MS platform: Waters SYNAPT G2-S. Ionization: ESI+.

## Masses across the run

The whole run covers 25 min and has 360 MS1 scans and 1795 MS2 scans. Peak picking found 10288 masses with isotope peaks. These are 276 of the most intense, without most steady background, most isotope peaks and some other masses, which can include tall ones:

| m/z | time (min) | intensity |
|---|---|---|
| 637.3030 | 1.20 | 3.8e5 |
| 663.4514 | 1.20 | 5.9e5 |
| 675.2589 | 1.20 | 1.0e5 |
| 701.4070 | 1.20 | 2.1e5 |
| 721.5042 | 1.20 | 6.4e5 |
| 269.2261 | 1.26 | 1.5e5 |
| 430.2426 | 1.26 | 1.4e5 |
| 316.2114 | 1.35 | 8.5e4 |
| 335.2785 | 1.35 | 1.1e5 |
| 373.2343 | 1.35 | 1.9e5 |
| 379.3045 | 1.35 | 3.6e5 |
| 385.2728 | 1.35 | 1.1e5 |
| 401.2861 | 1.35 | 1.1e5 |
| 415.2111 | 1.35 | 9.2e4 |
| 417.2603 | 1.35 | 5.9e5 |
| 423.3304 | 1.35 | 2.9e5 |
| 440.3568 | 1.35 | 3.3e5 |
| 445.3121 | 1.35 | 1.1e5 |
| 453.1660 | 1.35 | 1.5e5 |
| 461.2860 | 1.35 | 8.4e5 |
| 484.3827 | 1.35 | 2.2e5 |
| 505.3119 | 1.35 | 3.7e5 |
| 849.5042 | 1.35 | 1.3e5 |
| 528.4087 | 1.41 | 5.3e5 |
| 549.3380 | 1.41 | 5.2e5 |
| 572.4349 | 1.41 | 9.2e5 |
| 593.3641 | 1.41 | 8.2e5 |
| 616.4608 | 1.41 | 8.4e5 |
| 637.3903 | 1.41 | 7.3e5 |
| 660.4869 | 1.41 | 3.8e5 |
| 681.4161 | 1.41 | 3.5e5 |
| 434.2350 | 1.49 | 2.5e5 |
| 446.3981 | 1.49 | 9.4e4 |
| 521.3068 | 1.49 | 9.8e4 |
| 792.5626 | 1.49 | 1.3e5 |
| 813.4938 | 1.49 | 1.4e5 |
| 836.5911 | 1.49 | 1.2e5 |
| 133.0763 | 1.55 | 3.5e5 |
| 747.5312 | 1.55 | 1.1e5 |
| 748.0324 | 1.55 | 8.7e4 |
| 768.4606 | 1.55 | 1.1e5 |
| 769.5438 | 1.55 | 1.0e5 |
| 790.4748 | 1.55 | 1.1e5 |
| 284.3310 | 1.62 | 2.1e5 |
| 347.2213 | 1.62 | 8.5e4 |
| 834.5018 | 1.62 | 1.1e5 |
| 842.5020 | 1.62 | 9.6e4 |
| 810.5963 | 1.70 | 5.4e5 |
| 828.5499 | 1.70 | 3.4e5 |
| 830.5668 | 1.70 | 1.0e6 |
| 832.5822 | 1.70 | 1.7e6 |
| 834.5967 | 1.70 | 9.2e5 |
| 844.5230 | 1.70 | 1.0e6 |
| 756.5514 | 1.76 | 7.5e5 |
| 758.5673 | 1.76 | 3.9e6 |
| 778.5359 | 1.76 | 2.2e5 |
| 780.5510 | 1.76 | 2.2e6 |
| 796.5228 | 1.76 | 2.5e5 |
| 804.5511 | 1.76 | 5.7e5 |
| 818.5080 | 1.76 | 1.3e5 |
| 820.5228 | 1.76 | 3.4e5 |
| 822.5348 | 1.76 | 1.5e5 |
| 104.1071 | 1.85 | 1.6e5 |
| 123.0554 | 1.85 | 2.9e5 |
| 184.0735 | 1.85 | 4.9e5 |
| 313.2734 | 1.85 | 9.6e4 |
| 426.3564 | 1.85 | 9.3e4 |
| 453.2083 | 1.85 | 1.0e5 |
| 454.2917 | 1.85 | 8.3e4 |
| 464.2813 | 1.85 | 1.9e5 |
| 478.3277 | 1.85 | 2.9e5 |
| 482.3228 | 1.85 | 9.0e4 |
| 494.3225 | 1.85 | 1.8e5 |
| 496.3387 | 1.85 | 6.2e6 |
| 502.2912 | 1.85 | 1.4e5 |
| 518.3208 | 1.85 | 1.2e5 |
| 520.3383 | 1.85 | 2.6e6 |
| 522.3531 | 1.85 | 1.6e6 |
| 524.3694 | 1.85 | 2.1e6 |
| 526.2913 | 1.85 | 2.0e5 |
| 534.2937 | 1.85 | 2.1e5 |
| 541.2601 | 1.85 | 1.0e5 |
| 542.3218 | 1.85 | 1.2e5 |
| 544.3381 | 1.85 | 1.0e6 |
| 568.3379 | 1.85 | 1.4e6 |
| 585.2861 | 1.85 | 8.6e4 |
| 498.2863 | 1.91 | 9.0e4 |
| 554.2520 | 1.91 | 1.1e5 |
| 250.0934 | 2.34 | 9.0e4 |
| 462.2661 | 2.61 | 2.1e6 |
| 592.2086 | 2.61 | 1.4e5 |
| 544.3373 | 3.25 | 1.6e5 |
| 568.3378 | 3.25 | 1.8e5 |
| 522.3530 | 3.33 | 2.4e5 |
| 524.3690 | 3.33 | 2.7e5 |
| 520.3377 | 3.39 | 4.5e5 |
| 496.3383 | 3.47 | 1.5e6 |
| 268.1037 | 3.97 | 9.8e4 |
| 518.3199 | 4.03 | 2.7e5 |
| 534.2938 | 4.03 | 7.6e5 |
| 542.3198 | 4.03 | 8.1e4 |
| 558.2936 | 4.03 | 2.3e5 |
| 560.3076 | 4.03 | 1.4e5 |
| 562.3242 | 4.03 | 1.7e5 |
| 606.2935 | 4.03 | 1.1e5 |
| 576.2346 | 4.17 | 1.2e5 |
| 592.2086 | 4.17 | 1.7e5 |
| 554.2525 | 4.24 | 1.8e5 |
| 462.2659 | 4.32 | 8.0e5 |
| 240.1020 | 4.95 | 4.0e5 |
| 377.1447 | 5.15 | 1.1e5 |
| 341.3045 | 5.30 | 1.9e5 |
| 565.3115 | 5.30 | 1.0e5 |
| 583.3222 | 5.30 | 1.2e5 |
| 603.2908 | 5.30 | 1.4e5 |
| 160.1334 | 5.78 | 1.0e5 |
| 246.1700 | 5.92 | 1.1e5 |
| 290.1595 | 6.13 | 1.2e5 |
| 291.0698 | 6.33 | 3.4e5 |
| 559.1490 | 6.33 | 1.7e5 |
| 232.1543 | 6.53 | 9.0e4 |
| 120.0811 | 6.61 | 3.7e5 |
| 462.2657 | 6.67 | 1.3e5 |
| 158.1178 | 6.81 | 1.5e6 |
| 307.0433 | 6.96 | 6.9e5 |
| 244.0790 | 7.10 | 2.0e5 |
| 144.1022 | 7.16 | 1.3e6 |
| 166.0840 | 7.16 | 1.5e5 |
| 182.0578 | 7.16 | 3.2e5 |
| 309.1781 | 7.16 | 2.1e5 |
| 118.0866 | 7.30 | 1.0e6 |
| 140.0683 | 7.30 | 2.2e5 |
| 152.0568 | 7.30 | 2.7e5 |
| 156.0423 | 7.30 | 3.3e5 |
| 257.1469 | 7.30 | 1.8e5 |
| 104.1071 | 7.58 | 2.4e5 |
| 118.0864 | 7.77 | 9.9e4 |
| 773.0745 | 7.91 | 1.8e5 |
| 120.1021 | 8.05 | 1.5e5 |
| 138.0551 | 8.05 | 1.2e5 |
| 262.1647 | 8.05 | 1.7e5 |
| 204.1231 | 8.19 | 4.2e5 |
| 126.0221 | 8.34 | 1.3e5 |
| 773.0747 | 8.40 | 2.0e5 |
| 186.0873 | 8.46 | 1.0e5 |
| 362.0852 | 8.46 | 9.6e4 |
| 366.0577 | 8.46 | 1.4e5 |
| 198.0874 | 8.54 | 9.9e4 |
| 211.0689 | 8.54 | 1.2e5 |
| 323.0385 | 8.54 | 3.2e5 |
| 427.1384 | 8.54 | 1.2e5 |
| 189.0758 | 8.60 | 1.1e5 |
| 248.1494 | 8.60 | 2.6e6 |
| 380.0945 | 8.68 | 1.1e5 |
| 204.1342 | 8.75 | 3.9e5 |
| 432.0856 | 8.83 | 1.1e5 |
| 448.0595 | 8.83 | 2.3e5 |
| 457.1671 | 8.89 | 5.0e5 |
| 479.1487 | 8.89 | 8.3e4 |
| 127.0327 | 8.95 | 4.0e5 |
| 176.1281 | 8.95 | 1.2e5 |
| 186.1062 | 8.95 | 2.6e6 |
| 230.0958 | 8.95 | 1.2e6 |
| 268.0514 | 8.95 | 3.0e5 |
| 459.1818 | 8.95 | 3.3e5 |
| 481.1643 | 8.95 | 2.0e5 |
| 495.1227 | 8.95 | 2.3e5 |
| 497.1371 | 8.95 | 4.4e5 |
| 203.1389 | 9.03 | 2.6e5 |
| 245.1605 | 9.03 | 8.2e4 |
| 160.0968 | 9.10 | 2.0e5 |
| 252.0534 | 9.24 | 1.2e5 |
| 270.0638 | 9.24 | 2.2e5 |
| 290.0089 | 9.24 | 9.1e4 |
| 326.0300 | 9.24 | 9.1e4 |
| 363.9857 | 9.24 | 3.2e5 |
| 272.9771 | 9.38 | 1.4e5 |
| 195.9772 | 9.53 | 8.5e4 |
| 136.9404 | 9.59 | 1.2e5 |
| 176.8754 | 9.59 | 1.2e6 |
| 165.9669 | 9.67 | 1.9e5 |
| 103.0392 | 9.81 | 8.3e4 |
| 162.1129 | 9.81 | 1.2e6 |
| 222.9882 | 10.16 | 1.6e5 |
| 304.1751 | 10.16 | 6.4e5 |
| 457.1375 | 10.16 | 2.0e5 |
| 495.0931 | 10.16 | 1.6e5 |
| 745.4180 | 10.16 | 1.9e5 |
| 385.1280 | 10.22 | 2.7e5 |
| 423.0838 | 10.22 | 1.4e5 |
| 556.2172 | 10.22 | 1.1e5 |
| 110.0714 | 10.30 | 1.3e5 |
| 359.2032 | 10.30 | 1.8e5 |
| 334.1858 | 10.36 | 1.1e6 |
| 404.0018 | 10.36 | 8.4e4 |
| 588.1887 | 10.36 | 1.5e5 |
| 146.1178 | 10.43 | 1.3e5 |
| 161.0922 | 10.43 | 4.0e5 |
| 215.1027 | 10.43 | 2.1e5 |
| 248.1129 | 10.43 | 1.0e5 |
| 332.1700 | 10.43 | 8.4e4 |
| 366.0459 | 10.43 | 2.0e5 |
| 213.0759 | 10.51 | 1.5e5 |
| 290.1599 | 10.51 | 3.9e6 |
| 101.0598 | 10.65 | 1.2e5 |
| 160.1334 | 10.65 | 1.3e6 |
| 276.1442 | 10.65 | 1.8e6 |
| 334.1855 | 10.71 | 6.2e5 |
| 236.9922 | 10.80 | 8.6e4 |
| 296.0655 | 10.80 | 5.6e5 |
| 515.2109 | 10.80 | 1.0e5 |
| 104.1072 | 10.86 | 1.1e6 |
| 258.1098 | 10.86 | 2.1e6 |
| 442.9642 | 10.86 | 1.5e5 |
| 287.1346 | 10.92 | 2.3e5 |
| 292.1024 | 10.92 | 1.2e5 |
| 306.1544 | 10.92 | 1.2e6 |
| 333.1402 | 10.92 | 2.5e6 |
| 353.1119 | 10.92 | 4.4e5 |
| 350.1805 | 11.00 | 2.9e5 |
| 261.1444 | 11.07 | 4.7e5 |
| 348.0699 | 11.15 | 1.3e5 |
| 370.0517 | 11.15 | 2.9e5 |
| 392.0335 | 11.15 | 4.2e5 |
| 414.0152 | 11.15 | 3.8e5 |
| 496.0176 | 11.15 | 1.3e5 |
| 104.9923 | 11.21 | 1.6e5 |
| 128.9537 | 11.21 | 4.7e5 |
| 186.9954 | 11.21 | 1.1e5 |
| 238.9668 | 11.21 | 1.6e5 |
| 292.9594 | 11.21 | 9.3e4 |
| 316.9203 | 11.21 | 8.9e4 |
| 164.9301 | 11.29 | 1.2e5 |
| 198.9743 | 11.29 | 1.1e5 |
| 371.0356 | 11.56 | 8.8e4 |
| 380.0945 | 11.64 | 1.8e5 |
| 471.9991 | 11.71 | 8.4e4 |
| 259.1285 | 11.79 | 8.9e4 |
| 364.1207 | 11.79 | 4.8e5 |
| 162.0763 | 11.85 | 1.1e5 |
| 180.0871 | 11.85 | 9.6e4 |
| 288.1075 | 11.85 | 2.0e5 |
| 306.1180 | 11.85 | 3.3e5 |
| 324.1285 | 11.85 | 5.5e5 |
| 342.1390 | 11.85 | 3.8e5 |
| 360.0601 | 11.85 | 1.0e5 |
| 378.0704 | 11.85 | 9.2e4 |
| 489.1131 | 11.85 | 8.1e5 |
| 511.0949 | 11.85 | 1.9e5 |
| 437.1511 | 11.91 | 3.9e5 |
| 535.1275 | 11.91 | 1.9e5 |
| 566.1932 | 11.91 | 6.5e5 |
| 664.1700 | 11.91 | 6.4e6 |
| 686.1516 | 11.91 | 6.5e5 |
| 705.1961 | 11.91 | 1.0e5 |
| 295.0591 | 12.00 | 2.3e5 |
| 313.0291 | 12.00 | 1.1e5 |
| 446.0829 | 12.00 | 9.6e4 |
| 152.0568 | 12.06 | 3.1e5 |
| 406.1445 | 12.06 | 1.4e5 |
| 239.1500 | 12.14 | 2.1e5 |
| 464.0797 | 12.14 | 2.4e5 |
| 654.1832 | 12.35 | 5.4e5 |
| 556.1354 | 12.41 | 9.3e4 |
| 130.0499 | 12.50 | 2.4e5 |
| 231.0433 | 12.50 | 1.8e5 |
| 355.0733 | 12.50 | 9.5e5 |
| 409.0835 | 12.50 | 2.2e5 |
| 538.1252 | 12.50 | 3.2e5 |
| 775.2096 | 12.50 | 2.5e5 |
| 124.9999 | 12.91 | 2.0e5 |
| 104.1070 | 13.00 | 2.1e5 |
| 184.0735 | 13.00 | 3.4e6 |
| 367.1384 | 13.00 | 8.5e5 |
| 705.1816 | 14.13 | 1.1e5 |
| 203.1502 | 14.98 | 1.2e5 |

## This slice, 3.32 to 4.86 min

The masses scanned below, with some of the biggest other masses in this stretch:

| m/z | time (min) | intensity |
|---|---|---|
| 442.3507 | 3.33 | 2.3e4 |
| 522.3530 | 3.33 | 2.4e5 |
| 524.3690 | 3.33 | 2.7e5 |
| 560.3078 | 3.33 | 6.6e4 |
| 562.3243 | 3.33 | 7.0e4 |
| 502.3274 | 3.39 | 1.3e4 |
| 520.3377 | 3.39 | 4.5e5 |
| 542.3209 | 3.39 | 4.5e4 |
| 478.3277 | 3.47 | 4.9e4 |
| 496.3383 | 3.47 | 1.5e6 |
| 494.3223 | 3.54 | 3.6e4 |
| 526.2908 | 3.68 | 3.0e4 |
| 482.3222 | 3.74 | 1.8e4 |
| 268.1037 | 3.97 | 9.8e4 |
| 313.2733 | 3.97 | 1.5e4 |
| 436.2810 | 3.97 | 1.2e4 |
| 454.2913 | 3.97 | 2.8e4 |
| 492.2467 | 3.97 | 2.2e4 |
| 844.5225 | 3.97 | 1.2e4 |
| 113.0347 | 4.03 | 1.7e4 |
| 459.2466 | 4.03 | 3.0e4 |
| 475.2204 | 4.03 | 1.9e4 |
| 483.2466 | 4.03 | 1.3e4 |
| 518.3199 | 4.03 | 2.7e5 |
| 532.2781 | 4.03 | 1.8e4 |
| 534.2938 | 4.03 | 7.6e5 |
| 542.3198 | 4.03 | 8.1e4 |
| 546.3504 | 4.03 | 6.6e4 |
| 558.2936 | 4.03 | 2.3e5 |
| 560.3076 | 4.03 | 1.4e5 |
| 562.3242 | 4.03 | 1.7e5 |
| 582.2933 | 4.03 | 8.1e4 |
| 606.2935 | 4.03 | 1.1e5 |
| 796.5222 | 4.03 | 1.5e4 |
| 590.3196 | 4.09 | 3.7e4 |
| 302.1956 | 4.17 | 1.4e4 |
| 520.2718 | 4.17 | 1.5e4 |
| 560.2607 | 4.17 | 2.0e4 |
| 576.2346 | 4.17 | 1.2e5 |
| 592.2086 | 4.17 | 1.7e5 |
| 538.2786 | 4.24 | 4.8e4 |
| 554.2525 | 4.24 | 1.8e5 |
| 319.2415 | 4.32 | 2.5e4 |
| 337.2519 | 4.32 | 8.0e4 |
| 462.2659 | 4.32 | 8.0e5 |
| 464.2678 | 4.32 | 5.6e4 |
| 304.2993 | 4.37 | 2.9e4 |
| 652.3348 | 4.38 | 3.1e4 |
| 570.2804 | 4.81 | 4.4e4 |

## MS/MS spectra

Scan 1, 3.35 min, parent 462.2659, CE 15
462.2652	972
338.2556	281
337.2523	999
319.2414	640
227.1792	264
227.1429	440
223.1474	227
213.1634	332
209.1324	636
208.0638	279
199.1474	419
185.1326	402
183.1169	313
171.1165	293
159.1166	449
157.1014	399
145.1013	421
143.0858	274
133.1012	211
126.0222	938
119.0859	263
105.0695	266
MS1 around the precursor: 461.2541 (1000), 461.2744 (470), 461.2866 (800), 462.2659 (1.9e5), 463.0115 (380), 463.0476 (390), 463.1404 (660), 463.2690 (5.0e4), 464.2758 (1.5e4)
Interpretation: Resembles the [M+H-2H2O]+ spectrum of Taurodeoxycholic acid (CC(CCC(=O)NCCS(=O)(=O)O)C1CCC2C3CCC4CC(O)CCC4(C)C3CC(O)C12C, m/z 464.2829); the precursor differs by -H2. Ion formula C26H40NO4S+. The formula is firmer than the structure.
Peak assignments:
462.2652: C26H40NO4S+ precursor
337.2523: C24H33O+ (loss of C2H7NO3S)
319.2414: C24H31+
227.1792: C17H23+
227.1429: C16H19O+
223.1474: C17H19+
213.1634: C16H21+
209.1324: C16H17+
208.0638: C7H14NO4S+
199.1474: C15H19+
185.1326: C14H17+
183.1169: C14H15+
171.1165: C13H15+
159.1166: C12H15+
157.1014: C12H13+
145.1013: C11H13+
143.0858: C11H11+
133.1012: C10H13+
126.0222: C2H8NO3S+
119.0859: C9H11+
105.0695: C8H9+

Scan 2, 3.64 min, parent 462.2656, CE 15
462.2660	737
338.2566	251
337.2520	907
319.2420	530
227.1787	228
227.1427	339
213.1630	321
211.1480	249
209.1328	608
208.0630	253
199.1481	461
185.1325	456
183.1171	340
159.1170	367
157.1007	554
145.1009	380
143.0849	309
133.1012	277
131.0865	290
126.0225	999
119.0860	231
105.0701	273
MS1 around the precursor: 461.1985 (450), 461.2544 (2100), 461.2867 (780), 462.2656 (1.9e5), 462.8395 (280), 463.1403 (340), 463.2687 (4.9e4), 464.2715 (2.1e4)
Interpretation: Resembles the [M+H-2H2O]+ spectrum of Taurodeoxycholic acid (CC(CCC(=O)NCCS(=O)(=O)O)C1CCC2C3CCC4CC(O)CCC4(C)C3CC(O)C12C, m/z 464.2829); the precursor differs by -H2. Ion formula C26H40NO4S+. The scaffold is a hypothesis.
Peak assignments:
462.2660: C26H40NO4S+ precursor
337.2520: C24H33O+ (loss of C2H7NO3S)
319.2420: C24H31+
227.1787: C17H23+
227.1427: C16H19O+
213.1630: C16H21+
211.1480: C16H19+
209.1328: C16H17+
208.0630: C7H14NO4S+
199.1481: C15H19+
185.1325: C14H17+
183.1171: C14H15+
159.1170: C12H15+
157.1007: C12H13+
145.1009: C11H13+
143.0849: C11H11+
133.1012: C10H13+
131.0865: C10H11+
126.0225: C2H8NO3S+
119.0860: C9H11+
105.0701: C8H9+

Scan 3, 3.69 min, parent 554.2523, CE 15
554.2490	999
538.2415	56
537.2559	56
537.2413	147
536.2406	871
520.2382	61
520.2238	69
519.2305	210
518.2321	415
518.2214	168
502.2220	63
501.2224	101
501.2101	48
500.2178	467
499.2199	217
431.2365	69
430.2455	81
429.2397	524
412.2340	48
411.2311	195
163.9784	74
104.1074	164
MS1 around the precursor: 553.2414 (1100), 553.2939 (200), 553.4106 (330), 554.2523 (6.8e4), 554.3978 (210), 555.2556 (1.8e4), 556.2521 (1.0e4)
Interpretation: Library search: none. Tentative formulas, best first: C26H40N3O8S+ 0.16. Losses from the precursor: 2 H2O to 518.2321. Low-mass fragments fit 104.1074 C5H14NO+. Often a marker: 104.1074 (choline); isomers are possible.

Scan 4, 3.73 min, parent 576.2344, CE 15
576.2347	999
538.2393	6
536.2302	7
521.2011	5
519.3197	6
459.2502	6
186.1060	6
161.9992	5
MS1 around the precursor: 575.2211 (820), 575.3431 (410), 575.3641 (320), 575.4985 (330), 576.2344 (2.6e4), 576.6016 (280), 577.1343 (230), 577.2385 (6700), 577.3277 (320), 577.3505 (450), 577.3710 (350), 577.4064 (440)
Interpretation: Ion formula probably C26H44KNNaO7S+. Another ion of the same compound would help confirm this.

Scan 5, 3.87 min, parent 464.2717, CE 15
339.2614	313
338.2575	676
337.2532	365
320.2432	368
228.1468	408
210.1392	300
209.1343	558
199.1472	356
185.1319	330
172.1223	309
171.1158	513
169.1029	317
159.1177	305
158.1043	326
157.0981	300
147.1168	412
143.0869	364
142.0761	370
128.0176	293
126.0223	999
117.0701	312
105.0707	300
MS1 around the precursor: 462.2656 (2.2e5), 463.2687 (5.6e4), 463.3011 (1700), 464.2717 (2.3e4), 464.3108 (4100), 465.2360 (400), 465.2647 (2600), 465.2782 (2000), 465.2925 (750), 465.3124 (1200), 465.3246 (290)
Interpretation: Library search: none. No confident formula. Low-mass fragments fit 159.1177 C12H15+, 147.1168 C11H15+, 117.0701 C9H9+, 105.0707 C8H9+.

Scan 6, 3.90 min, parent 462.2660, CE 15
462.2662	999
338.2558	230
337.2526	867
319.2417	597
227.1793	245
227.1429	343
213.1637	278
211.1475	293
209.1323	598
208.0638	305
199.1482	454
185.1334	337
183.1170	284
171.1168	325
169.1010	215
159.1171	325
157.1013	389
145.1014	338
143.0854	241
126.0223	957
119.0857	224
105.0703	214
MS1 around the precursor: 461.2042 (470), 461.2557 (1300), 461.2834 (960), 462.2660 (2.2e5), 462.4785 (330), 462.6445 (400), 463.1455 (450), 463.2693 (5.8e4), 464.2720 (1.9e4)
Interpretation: Level 3: related to the [M+H-2H2O]+ ion of Taurodeoxycholic acid, CC(CCC(=O)NCCS(=O)(=O)O)C1CCC2C3CCC4CC(O)CCC4(C)C3CC(O)C12C, with -H2 (-2.0157 Da). That gives C26H40NO4S+. The link is tentative.
Peak assignments:
462.2662: C26H40NO4S+ precursor
337.2526: C24H33O+ (loss of C2H7NO3S)
319.2417: C24H31+
227.1793: C17H23+
227.1429: C16H19O+
213.1637: C16H21+
211.1475: C16H19+
209.1323: C16H17+
208.0638: C7H14NO4S+
199.1482: C15H19+
185.1334: C14H17+
183.1170: C14H15+
171.1168: C13H15+
159.1171: C12H15+
157.1013: C12H13+
145.1014: C11H13+
143.0854: C11H11+
126.0223: C2H8NO3S+
119.0857: C9H11+
105.0703: C8H9+

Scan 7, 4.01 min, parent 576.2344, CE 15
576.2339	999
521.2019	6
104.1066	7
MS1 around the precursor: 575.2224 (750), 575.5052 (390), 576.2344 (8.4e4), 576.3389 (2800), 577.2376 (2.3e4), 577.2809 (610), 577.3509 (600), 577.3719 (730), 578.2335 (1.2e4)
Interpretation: Ion formula probably C26H44KNNaO7S+. Another ion of the same compound would help confirm this.
Peak assignments:
576.2339: C26H44KNNaO7S+ precursor
104.1066: C5H14NO+

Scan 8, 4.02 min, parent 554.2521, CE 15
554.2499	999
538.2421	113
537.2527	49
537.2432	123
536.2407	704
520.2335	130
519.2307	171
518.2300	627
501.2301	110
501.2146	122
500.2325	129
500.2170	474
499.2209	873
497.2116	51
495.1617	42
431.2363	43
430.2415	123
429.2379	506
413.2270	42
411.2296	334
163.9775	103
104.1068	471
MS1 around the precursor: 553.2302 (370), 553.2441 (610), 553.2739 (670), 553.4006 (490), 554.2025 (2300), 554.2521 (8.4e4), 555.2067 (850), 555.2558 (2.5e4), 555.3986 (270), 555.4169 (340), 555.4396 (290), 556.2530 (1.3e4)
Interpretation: Formula only (level 4): C27H32FN7O5, [M+H]+.
Peak assignments:
554.2499: C27H33FN7O5+ precursor
536.2407: C27H31FN7O4+ (loss of H2O)
518.2300: C27H29FN7O3+ (loss of 2 H2O)
501.2301: C27H28FN7O2+•
500.2325: C25H31FN5O5+ (loss of C2H2N2)
499.2209: C25H30FN5O5+•
104.1068: C5H14NO+

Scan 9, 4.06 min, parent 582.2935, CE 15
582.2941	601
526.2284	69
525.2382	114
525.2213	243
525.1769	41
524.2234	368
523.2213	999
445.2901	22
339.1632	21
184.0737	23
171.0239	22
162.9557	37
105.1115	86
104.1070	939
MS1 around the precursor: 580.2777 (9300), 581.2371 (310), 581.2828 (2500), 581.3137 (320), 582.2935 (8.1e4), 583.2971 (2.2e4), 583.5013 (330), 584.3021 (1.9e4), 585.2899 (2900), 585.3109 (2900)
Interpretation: Ion formula probably C28H50KNO7P+.
Peak assignments:
582.2941: C28H50KNO7P+ precursor
525.2382: C25H43KO7P+ (loss of C3H7N)
523.2213: C25H41KO7P+ (loss of C3H9N)
104.1070: C5H14NO+

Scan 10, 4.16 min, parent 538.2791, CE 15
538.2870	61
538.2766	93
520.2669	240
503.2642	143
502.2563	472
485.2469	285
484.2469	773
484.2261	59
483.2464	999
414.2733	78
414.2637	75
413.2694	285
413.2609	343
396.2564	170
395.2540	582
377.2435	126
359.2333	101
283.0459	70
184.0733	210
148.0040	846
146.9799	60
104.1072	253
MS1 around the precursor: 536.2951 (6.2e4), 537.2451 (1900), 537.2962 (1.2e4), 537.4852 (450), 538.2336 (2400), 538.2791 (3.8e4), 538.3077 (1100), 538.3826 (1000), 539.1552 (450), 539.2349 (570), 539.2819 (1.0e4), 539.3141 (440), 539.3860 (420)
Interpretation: Ion formula C26H45NNaO7S+; adduct and structure open. Class: Steroids and steroid derivatives.
Peak assignments:
538.2870: C26H45NNaO7S+ precursor
538.2766: C26H45NNaO7S+ precursor
413.2694: C21H42NaO4S+ (loss of C5H3NO3)
413.2609: C22H39NO4S+•
104.1072: C5H14NO+

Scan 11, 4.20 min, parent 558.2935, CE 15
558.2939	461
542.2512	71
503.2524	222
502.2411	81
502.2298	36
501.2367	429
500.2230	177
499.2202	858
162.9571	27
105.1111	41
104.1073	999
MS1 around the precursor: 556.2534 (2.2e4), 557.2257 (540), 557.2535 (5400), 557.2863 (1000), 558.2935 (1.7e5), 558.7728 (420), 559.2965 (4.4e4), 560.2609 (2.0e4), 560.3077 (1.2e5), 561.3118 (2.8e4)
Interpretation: Tentatively the lipid LPC 18:2 (C26H50NO7P, [M+K]+).
Peak assignments:
558.2939: C26H50KNO7P+ precursor
503.2524: C23H45KO7P+ (loss of C3H5N)
501.2367: C23H43KO7P+ (loss of C3H7N)
499.2202: C23H41KO7P+ (loss of C3H9N)
104.1073: C5H14NO+

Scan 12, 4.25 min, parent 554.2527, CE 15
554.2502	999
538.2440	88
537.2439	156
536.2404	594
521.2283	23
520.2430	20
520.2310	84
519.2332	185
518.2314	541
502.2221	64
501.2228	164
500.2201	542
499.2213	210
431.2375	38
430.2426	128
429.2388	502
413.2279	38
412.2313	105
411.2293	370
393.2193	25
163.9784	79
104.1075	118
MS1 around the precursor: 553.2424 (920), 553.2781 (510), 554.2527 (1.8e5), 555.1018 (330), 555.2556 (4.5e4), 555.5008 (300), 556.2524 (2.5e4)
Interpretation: Elutes with scan 10, and together they fit one molecule, C26H45NO7S, as [M+Na]+ there and [M+K]+ here. From this scan alone: Ion C27H33FN7O5+; neutral C27H32FN7O5, RDBE 15; structure open.
Peak assignments:
554.2502: C27H33FN7O5+ precursor
536.2404: C27H31FN7O4+ (loss of H2O)
520.2310: C26H30N7O5+ (loss of CH3F)
518.2314: C27H29FN7O3+ (loss of 2 H2O)
500.2201: C27H27FN7O2+ (loss of 3 H2O)
499.2213: C25H30FN5O5+•
431.2375: C25H28FN6+ (loss of C2H5NO5)
413.2279: C21H29N6O3+ (loss of C6H4FNO2)
104.1075: C5H14NO+

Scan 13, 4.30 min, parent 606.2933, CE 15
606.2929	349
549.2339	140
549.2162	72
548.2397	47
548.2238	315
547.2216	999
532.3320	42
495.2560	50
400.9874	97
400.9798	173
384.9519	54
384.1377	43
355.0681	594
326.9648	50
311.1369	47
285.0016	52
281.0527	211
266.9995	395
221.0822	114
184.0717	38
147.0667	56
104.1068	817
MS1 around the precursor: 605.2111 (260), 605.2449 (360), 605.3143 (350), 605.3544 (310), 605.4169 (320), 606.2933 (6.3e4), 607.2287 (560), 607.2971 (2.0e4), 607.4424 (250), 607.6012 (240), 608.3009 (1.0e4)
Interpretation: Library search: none. No confident formula. Losses from the precursor: C3H9N to 547.2216. Low-mass fragments fit 104.1068 C5H14NO+. Often a marker: 104.1068 (choline); isomers are possible.

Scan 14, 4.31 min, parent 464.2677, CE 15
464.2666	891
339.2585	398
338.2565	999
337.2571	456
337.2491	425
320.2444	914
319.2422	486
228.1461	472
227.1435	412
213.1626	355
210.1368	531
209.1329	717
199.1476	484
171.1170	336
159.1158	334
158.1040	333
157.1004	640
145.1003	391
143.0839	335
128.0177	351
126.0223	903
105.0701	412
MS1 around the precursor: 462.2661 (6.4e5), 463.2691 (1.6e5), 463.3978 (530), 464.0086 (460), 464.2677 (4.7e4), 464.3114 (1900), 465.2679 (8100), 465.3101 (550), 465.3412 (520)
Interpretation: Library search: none. No confident formula. Low-mass fragments fit 171.1170 C13H15+, 105.0701 C8H9+.

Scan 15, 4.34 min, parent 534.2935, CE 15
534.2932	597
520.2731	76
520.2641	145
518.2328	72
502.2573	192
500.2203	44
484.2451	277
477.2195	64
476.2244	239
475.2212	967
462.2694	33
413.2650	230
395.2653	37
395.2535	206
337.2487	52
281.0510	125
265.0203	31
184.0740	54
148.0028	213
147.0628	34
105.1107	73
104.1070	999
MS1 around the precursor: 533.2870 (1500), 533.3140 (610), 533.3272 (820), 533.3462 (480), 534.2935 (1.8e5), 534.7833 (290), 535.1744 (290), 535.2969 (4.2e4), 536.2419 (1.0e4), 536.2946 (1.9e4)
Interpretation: Likely the lipid LPC 16:0 (C24H50NO7P, [M+K]+).
Peak assignments:
534.2932: C24H50KNO7P+ precursor
475.2212: C21H41KO7P+ (loss of C3H9N)
104.1070: C5H14NO+

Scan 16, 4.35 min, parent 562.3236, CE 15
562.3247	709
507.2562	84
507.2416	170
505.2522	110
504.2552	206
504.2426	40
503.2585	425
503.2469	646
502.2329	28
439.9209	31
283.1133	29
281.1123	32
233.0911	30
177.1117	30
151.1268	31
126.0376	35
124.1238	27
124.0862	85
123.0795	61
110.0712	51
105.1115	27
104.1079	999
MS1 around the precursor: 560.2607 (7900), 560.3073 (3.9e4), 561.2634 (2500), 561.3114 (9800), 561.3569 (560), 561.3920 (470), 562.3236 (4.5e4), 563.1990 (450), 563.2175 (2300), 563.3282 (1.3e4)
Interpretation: Ion formula probably C26H54KNO7P+. This scan alone may not settle the call.

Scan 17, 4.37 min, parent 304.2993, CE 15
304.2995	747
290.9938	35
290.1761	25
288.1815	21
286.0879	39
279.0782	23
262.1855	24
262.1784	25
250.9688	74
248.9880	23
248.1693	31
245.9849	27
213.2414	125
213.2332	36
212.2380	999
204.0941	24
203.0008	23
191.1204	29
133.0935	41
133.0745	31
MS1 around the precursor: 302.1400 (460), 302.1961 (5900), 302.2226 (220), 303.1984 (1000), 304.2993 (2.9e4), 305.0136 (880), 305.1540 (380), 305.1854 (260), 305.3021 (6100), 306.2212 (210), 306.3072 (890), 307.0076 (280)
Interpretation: [M]+ of C21H38N; a weak lead is Benzododecinium, CCCCCCCCCCCC[N+](C)(C)Cc1ccccc1 or something close to it. Class: Benzene and substituted derivatives. This scan alone may not settle the call.
Peak assignments:
304.2995: C21H38N+ precursor
212.2380: C14H30N+ (loss of C7H8)

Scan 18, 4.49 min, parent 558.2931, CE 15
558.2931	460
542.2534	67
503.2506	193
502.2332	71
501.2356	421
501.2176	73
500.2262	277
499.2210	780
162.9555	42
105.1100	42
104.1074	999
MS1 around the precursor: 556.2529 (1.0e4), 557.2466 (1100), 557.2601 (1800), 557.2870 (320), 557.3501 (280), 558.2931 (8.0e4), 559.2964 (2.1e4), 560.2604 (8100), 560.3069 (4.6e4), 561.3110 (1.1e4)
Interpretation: Likely the lipid LPC 18:2 (C26H50NO7P, [M+K]+). Another ion of the same compound would help confirm this.
Peak assignments:
558.2931: C26H50KNO7P+ precursor
499.2210: C23H41KO7P+ (loss of C3H9N)
162.9555: C2H5KO4P+
104.1074: C5H14NO+

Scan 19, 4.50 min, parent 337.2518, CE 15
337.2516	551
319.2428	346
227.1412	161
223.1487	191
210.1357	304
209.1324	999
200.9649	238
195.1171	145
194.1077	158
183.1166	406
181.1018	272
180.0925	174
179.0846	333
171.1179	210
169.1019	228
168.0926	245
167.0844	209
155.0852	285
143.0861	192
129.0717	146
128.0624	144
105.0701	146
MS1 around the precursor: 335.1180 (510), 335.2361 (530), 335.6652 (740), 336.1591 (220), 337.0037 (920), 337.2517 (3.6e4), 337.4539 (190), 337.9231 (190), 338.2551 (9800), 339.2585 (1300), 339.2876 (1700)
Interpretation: This mass peaks at the same time as that of scan 1, whose fragments include this mass, so it may be a piece broken off in the ion source. Going by this scan only: Reads as calcium adduct ion (CaC18H37N2O+).

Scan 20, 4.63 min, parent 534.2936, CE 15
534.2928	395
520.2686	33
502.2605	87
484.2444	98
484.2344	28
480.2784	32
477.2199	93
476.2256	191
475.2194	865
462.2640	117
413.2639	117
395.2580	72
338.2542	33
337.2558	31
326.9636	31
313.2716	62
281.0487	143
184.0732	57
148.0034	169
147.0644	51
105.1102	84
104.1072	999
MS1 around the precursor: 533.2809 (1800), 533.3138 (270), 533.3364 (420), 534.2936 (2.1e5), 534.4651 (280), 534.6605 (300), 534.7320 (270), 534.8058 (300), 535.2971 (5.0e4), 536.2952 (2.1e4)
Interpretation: Ion formula probably C24H50KNO7P+. Another ion of the same compound would help confirm this.

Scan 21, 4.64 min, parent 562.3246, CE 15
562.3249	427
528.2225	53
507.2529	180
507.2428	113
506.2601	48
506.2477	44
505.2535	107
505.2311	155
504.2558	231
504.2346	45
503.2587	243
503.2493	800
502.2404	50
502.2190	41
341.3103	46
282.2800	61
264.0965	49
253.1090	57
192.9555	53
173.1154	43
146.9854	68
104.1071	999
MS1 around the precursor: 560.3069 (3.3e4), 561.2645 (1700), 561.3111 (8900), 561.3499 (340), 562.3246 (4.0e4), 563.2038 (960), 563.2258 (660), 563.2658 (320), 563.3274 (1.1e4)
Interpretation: Ion formula probably C26H54KNO7P+. This scan alone may not settle the call.

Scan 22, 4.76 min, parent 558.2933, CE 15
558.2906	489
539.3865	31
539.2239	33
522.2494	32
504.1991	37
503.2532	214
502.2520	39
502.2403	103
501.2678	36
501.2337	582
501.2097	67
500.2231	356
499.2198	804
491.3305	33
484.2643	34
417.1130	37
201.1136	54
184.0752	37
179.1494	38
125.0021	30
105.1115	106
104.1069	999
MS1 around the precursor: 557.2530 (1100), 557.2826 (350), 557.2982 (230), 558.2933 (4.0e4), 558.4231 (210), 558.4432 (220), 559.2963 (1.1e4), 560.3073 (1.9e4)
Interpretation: Ion formula C26H50KNO7P+; adduct and structure open. Another ion of the same compound would help confirm this.

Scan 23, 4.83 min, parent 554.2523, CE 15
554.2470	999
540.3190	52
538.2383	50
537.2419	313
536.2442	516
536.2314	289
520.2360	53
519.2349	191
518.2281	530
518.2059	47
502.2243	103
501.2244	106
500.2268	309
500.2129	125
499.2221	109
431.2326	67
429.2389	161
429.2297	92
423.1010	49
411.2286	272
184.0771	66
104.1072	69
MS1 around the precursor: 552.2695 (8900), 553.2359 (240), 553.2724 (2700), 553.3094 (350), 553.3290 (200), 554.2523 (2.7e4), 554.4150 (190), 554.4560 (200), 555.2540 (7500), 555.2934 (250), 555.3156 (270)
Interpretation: This mass peaks at the same time as that of scan 10, and together they fit one molecule, C26H45NO7S, as [M+Na]+ there and [M+K]+ here. From this scan alone: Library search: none. No confident formula. Losses from the precursor: H2O to 536.2442. Low-mass fragments fit 104.1072 C5H14NO+.

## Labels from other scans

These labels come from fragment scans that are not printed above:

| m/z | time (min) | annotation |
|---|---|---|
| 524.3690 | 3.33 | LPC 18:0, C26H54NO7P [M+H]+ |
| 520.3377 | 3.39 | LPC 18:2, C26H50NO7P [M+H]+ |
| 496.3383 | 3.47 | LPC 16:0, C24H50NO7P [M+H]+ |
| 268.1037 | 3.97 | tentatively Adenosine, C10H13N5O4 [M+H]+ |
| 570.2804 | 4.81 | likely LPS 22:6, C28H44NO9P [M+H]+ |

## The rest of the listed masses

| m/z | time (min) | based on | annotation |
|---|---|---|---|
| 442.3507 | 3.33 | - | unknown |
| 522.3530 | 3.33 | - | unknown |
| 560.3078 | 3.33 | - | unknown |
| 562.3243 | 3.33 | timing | probably [M+K]+ of the molecule that gives 524.3690 (LPC 18:0) |
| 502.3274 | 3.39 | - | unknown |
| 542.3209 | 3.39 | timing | probably [M+Na]+ of the molecule that gives 520.3377 (LPC 18:2) |
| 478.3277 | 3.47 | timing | probably [M+H-H2O]+ of the molecule that gives 496.3383 (LPC 16:0) |
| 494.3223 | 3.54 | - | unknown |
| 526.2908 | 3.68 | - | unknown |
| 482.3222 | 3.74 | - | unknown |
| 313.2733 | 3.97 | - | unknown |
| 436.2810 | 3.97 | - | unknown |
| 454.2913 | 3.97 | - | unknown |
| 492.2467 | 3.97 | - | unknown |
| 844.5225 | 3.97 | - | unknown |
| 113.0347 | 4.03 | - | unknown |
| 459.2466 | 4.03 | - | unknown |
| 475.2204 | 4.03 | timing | probably an in-source fragment of the molecule that gives 534.2938 (likely LPC 16:0) |
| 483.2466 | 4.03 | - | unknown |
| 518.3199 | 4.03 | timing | probably [M+Na]+ of the molecule that gives 534.2938 (likely LPC 16:0) |
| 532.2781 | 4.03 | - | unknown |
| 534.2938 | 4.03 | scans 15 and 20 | likely LPC 16:0, C24H50NO7P [M+K]+ |
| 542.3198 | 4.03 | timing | probably [M+Na]+ of the molecule that gives 558.2936 (likely LPC 18:2) |
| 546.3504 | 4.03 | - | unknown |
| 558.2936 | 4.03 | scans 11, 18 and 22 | likely LPC 18:2, C26H50NO7P [M+K]+ |
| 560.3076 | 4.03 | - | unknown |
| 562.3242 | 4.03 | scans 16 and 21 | tentatively C26H54KNO7P+ |
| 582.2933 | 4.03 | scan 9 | tentatively C28H50KNO7P+ |
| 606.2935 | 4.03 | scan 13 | unknown |
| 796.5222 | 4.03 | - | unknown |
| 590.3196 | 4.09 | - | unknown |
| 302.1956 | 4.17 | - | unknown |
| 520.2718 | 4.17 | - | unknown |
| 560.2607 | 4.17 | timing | probably [M+2Na-H]+ of the molecule that gives 538.2786 (C26H45NO7S) |
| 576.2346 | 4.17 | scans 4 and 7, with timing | tentatively C26H44KNNaO7S+, though it may just be [M+Na]+ of the molecule that gives 554.2525 (C27H32FN7O5) |
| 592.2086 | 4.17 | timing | probably [M+K]+ of the molecule that gives 554.2525 (C27H32FN7O5) |
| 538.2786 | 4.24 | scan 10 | C26H45NNaO7S+, which with 560.2607 fits [M+Na]+ of C26H45NO7S |
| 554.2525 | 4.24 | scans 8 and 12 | probably C27H32FN7O5 [M+H]+ |
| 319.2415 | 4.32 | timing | probably an in-source fragment of the molecule that gives 462.2659 (C26H40NO4S+) |
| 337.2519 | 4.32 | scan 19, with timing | probably an in-source fragment of the molecule that gives 462.2659 (C26H40NO4S+) |
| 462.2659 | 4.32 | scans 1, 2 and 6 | C26H40NO4S+ |
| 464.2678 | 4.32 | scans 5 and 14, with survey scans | probably an isotope peak of 462.2659 |
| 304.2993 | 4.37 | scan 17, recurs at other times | tentatively Benzododecinium or an isomer, C21H38N [M]+, usually a lab contaminant (perhaps background, or a peak's tail) |
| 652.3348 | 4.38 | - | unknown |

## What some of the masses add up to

- At 3.33 min, 2 masses probably come from one molecule, LPC 18:0 (C26H54NO7P): 524.3690 [M+H]+ and 562.3243 [M+K]+.
- At 3.39 min, 2 masses probably come from one molecule, LPC 18:2 (C26H50NO7P): 520.3377 [M+H]+ and 542.3209 [M+Na]+.
- At 3.47 min, 2 masses probably come from one molecule, LPC 16:0 (C24H50NO7P): 496.3383 [M+H]+ and 478.3277 [M+H-H2O]+.
- At 4.03 min, 3 masses probably come from one molecule, likely LPC 16:0 (C24H50NO7P): 534.2938 [M+K]+, 518.3199 [M+Na]+ and 475.2204 fragment.
- At 4.03 min, 2 masses probably come from one molecule, likely LPC 18:2 (C26H50NO7P): 558.2936 [M+K]+ and 542.3198 [M+Na]+.
- At 4.24 min, 2 masses probably come from one molecule, C27H32FN7O5: 554.2525 [M+H]+ and 592.2086 [M+K]+.
- At 4.24 min, 2 masses probably come from one molecule, C26H45NO7S: 538.2786 [M+Na]+ and 560.2607 [M+2Na-H]+.